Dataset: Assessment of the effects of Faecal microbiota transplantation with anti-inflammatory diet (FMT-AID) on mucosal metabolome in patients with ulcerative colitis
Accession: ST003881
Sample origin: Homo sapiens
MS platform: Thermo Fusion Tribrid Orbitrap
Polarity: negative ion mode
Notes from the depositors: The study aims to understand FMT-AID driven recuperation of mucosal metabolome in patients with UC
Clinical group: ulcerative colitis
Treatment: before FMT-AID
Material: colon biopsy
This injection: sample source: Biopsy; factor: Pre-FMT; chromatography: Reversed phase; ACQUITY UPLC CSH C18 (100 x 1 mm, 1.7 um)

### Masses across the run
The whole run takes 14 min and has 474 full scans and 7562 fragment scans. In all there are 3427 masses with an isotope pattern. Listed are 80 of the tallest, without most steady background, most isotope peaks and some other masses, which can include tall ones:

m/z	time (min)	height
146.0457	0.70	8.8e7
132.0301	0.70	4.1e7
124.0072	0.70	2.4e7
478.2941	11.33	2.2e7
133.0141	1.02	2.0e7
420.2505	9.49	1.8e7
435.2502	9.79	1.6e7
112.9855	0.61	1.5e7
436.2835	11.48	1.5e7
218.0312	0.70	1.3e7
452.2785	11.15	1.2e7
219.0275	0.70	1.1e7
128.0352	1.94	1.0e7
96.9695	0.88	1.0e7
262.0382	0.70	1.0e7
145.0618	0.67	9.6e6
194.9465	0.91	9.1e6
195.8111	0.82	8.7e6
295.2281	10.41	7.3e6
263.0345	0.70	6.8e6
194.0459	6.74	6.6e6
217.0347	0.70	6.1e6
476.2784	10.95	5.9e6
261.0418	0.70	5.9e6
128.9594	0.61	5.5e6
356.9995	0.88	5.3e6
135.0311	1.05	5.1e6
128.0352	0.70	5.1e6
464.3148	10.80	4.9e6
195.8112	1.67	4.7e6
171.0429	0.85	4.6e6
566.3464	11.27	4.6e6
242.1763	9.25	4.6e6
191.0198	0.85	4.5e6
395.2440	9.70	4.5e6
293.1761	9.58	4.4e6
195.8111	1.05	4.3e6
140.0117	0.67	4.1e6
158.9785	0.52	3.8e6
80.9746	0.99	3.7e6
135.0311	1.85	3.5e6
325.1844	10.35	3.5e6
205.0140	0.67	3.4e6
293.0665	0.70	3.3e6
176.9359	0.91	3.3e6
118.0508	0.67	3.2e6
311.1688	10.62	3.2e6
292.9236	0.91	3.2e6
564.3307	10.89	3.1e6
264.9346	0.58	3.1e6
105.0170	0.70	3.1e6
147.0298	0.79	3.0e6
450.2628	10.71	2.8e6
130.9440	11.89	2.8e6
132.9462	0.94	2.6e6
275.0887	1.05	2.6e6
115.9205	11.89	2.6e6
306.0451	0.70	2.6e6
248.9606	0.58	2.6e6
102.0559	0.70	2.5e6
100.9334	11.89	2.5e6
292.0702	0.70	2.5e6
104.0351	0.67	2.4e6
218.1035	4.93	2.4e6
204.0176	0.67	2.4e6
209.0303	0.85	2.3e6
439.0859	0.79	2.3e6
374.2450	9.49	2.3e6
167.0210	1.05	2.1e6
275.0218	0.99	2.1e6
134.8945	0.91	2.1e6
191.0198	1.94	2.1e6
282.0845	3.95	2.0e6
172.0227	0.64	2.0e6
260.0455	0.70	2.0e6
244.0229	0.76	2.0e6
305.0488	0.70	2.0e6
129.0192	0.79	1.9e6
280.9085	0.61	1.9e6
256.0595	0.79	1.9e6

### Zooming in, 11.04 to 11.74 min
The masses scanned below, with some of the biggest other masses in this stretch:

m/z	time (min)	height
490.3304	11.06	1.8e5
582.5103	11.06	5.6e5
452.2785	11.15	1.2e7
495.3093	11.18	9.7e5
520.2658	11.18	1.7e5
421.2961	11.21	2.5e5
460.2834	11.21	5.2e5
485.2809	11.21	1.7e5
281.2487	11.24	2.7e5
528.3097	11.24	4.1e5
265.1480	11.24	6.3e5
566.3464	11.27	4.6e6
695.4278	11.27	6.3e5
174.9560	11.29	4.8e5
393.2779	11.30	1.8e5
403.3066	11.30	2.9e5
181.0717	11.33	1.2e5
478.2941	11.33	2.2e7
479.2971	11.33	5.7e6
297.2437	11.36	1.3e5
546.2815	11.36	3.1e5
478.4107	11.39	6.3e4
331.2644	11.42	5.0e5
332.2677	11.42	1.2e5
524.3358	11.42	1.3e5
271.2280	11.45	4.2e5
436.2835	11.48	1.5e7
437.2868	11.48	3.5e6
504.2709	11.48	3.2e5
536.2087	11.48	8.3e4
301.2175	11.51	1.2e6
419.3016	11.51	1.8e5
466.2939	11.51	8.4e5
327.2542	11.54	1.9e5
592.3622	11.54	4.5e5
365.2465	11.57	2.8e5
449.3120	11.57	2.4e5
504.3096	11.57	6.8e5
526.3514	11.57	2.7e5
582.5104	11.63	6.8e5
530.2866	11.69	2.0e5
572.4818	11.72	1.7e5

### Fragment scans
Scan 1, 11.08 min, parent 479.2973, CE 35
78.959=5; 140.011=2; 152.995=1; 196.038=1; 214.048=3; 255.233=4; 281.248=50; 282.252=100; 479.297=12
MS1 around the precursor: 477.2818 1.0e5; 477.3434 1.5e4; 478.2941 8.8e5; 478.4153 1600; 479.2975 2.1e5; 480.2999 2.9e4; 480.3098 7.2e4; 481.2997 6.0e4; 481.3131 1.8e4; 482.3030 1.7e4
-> The ion is C23H45NO7P-. The selected precursor is its M+1 isotope peak.

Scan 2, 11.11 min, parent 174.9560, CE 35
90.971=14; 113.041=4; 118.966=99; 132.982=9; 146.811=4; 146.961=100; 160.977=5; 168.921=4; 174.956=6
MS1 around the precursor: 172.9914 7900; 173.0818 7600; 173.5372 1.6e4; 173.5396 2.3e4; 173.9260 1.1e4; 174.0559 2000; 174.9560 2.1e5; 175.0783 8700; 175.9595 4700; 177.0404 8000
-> Reads as calcium adduct ion (CaC3H3O6-). (p = 0.89)

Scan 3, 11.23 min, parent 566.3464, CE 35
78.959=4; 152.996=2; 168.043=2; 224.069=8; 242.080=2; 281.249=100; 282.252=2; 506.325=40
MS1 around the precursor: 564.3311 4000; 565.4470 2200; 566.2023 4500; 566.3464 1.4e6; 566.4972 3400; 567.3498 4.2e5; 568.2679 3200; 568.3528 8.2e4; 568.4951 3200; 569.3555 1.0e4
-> LPC 18:1, C26H52NO7P, [M+HCOO]-; lysophosphatidylcholine by its class-specific fragments.
Assigned peaks: 78.959 O3P- | 224.069 C7H15NO5P- | 281.249 C18H33O2- | 506.325 C25H49NO7P-

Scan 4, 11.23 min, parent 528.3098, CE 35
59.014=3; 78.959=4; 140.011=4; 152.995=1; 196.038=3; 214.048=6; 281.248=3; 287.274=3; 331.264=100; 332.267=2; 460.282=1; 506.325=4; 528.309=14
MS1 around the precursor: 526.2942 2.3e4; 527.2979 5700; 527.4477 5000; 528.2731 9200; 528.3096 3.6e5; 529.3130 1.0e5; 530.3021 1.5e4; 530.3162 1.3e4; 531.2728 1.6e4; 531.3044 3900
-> [M-H]- of LPE 22:4, C27H48NO7P (rule-based lipid annotation).
Assigned peaks: 78.959 O3P- | 214.048 C5H13NO6P- | 331.264 C22H35O2- | 528.309 C27H47NO7P- precursor

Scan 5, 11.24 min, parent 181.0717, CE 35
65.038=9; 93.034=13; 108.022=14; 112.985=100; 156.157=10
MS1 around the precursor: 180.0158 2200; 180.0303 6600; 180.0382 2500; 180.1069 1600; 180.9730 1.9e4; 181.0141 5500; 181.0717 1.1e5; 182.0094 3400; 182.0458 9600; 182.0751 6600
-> Ion formula probably C6H13O6-. Some main peaks are unassigned, so the spectrum may be mixed.

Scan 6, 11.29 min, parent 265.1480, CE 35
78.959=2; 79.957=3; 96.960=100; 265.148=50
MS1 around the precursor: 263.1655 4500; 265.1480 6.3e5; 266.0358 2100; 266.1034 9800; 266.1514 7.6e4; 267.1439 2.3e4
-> Likely formula C12H26O4S ([M-H]-, ion C12H25O4S-). (p = 0.82). Likely class: Organic sulfuric acids and derivatives.
Assigned peaks: 96.960 HO4S- | 265.148 C12H25O4S- precursor

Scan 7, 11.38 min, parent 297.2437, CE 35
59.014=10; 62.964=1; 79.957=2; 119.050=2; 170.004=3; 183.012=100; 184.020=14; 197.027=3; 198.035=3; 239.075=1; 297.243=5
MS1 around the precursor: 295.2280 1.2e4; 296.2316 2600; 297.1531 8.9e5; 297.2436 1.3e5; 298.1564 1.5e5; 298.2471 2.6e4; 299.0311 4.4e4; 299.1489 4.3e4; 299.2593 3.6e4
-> Likely formula C18H34O3 ([M-H]-, ion C18H33O3-). The spectrum may be mixed.

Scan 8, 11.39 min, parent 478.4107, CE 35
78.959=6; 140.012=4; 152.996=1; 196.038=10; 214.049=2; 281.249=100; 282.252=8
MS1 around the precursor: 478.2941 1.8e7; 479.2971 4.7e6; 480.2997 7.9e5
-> Candidate ion formulas, none certain: C26H56NO6-, score 0.46. The spectrum may be mixed.

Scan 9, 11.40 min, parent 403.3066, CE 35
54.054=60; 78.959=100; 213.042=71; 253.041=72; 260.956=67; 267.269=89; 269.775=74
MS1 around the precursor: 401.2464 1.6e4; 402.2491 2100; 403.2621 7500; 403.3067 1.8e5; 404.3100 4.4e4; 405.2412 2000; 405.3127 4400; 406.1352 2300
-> Ion formula probably C22H43O6-. Some main peaks are unassigned, so the spectrum may be mixed.

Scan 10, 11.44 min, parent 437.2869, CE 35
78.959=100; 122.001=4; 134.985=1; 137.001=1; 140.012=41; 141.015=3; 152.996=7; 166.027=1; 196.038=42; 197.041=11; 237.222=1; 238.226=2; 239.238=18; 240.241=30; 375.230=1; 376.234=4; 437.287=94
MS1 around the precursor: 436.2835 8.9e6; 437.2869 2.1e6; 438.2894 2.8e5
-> The ion is C21H43NO6P-. The selected precursor is its M+1 isotope peak. (p = 0.98)

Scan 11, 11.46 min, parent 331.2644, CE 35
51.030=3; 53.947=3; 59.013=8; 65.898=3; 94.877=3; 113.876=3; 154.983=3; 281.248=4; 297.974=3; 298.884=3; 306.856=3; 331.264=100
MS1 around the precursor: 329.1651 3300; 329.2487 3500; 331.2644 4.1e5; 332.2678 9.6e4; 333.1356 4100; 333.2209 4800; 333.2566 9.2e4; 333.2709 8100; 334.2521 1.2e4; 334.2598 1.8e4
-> Ion formula probably C22H35O2-.

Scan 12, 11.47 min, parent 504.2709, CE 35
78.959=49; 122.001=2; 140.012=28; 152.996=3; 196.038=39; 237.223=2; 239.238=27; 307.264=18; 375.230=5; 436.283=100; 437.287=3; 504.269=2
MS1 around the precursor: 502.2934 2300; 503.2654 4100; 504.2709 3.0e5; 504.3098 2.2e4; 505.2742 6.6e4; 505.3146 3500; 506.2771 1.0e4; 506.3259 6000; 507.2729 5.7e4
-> Likely the lipid LPE O-16:1 (C21H44NO6P, [M-H+HCOONa]-). This ion alone may not settle the call. (p = 0.87).
Assigned peaks: 78.959 O3P- | 239.238 C16H31O- | 307.264 C20H35O2- | 375.230 C19H36O5P- | 436.283 C21H43NO6P- | 504.269 C22H44NNaO8P- precursor

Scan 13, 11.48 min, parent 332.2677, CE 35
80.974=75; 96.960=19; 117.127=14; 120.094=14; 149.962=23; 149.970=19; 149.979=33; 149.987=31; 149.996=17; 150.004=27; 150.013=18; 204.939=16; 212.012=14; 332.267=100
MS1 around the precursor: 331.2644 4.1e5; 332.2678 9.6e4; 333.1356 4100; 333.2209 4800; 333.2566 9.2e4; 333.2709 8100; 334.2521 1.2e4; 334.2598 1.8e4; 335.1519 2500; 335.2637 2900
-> Ion formula probably C22H35O2-. The selected precursor is its M+1 isotope peak.

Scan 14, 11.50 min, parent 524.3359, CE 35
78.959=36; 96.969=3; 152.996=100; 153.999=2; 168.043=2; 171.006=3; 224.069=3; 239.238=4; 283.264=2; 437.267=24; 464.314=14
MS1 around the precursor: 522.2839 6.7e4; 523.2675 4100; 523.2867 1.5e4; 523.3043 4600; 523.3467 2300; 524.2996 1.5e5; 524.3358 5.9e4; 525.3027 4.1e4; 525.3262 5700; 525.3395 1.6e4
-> Ion formula probably C25H51NO8P-. (p = 0.77) Likely class: Glycerophospholipids. The spectrum may be mixed.
Assigned peaks: 78.959 O3P- | 152.996 C3H6O5P- | 437.267 C21H42O7P- | 464.314 C23H47NO6P-

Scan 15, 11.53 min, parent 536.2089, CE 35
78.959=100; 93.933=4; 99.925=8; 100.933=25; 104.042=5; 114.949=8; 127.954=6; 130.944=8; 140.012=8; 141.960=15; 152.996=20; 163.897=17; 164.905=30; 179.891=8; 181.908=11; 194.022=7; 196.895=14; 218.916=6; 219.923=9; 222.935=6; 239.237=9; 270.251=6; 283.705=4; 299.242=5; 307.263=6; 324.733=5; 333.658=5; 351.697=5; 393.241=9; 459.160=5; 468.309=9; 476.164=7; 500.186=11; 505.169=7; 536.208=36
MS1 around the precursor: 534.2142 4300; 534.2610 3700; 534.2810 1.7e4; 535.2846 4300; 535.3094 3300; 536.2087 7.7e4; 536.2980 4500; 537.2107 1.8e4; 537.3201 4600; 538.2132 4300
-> Precursor loses 2 H2O to 500.186. Candidate ion formulas, none certain: C23H39NO9PS-, score 0.10.

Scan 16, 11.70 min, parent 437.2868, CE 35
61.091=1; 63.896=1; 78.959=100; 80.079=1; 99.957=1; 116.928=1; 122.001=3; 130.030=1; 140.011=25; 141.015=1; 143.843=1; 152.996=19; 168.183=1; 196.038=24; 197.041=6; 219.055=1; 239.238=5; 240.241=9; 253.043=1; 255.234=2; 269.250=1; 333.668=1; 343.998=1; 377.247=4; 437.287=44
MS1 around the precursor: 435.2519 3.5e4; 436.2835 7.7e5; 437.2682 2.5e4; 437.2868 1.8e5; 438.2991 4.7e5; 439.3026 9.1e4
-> The ion is C21H43NO6P-. (p = 0.98) Likely class: Glycerophospholipids. The selected precursor is its M+1 isotope peak.

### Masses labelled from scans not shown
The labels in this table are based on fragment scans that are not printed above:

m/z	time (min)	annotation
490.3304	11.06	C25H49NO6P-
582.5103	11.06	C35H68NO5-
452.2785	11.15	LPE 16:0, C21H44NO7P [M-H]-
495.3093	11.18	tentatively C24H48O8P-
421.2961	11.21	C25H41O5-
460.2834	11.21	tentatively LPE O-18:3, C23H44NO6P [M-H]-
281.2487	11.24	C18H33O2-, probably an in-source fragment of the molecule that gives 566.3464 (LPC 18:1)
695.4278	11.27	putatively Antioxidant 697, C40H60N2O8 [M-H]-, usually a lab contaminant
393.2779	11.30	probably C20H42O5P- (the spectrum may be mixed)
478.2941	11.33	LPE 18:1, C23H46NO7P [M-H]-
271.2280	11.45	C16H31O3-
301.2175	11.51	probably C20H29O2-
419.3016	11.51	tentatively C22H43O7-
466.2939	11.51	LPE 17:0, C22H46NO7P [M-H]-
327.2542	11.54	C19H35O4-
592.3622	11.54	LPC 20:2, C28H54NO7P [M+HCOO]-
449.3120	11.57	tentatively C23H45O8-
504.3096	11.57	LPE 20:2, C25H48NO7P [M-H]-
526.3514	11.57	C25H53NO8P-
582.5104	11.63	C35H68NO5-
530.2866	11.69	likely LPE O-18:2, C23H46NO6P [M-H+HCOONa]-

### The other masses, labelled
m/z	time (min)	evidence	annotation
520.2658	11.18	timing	probably [M-H+HCOONa]- of the molecule that gives 452.2785 (LPE 16:0)
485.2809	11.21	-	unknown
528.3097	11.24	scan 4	LPE 22:4, C27H48NO7P [M-H]-
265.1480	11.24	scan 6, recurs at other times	probably C12H26O4S [M-H]- (perhaps background, or a peak's tail)
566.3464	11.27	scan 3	LPC 18:1, C26H52NO7P [M+HCOO]-
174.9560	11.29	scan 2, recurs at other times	probably a calcium adduct ion (perhaps background, or a peak's tail)
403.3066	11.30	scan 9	tentatively C22H43O6- (the spectrum may be mixed)
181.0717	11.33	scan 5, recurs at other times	tentatively C6H13O6- (the spectrum may be mixed) (perhaps background, or a peak's tail)
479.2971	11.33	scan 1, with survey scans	probably an isotope peak of 478.2941
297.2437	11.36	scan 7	probably C18H34O3 [M-H]- (the spectrum may be mixed)
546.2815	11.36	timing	probably [M-H+HCOONa]- of the molecule that gives 478.2941 (LPE 18:1)
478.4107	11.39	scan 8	unknown
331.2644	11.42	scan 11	tentatively C22H35O2-
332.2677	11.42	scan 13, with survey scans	probably an isotope peak of 331.2644
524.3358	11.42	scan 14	tentatively C25H51NO8P- (the spectrum may be mixed)
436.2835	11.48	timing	probably [M-H]- of the molecule that gives 504.2709 (likely LPE O-16:1)
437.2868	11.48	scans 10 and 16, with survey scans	probably an isotope peak of 436.2835
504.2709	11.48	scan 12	likely LPE O-16:1, C21H44NO6P [M-H+HCOONa]-
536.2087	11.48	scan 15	unknown
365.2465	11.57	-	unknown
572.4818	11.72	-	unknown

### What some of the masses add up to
- At 11.15 min, 2 masses probably come from one molecule, LPE 16:0 (C21H44NO7P): 452.2785 [M-H]- and 520.2658 [M-H+HCOONa]-.
- At 11.27 min, 2 masses probably come from one molecule, LPC 18:1 (C26H52NO7P): 566.3464 [M+HCOO]- and 281.2487 fragment.
- At 11.33 min, 2 masses probably come from one molecule, LPE 18:1 (C23H46NO7P): 478.2941 [M-H]- and 546.2815 [M-H+HCOONa]-.
- At 11.48 min, 2 masses probably come from one molecule, likely LPE O-16:1 (C21H44NO6P): 504.2709 [M-H+HCOONa]- and 436.2835 [M-H]-.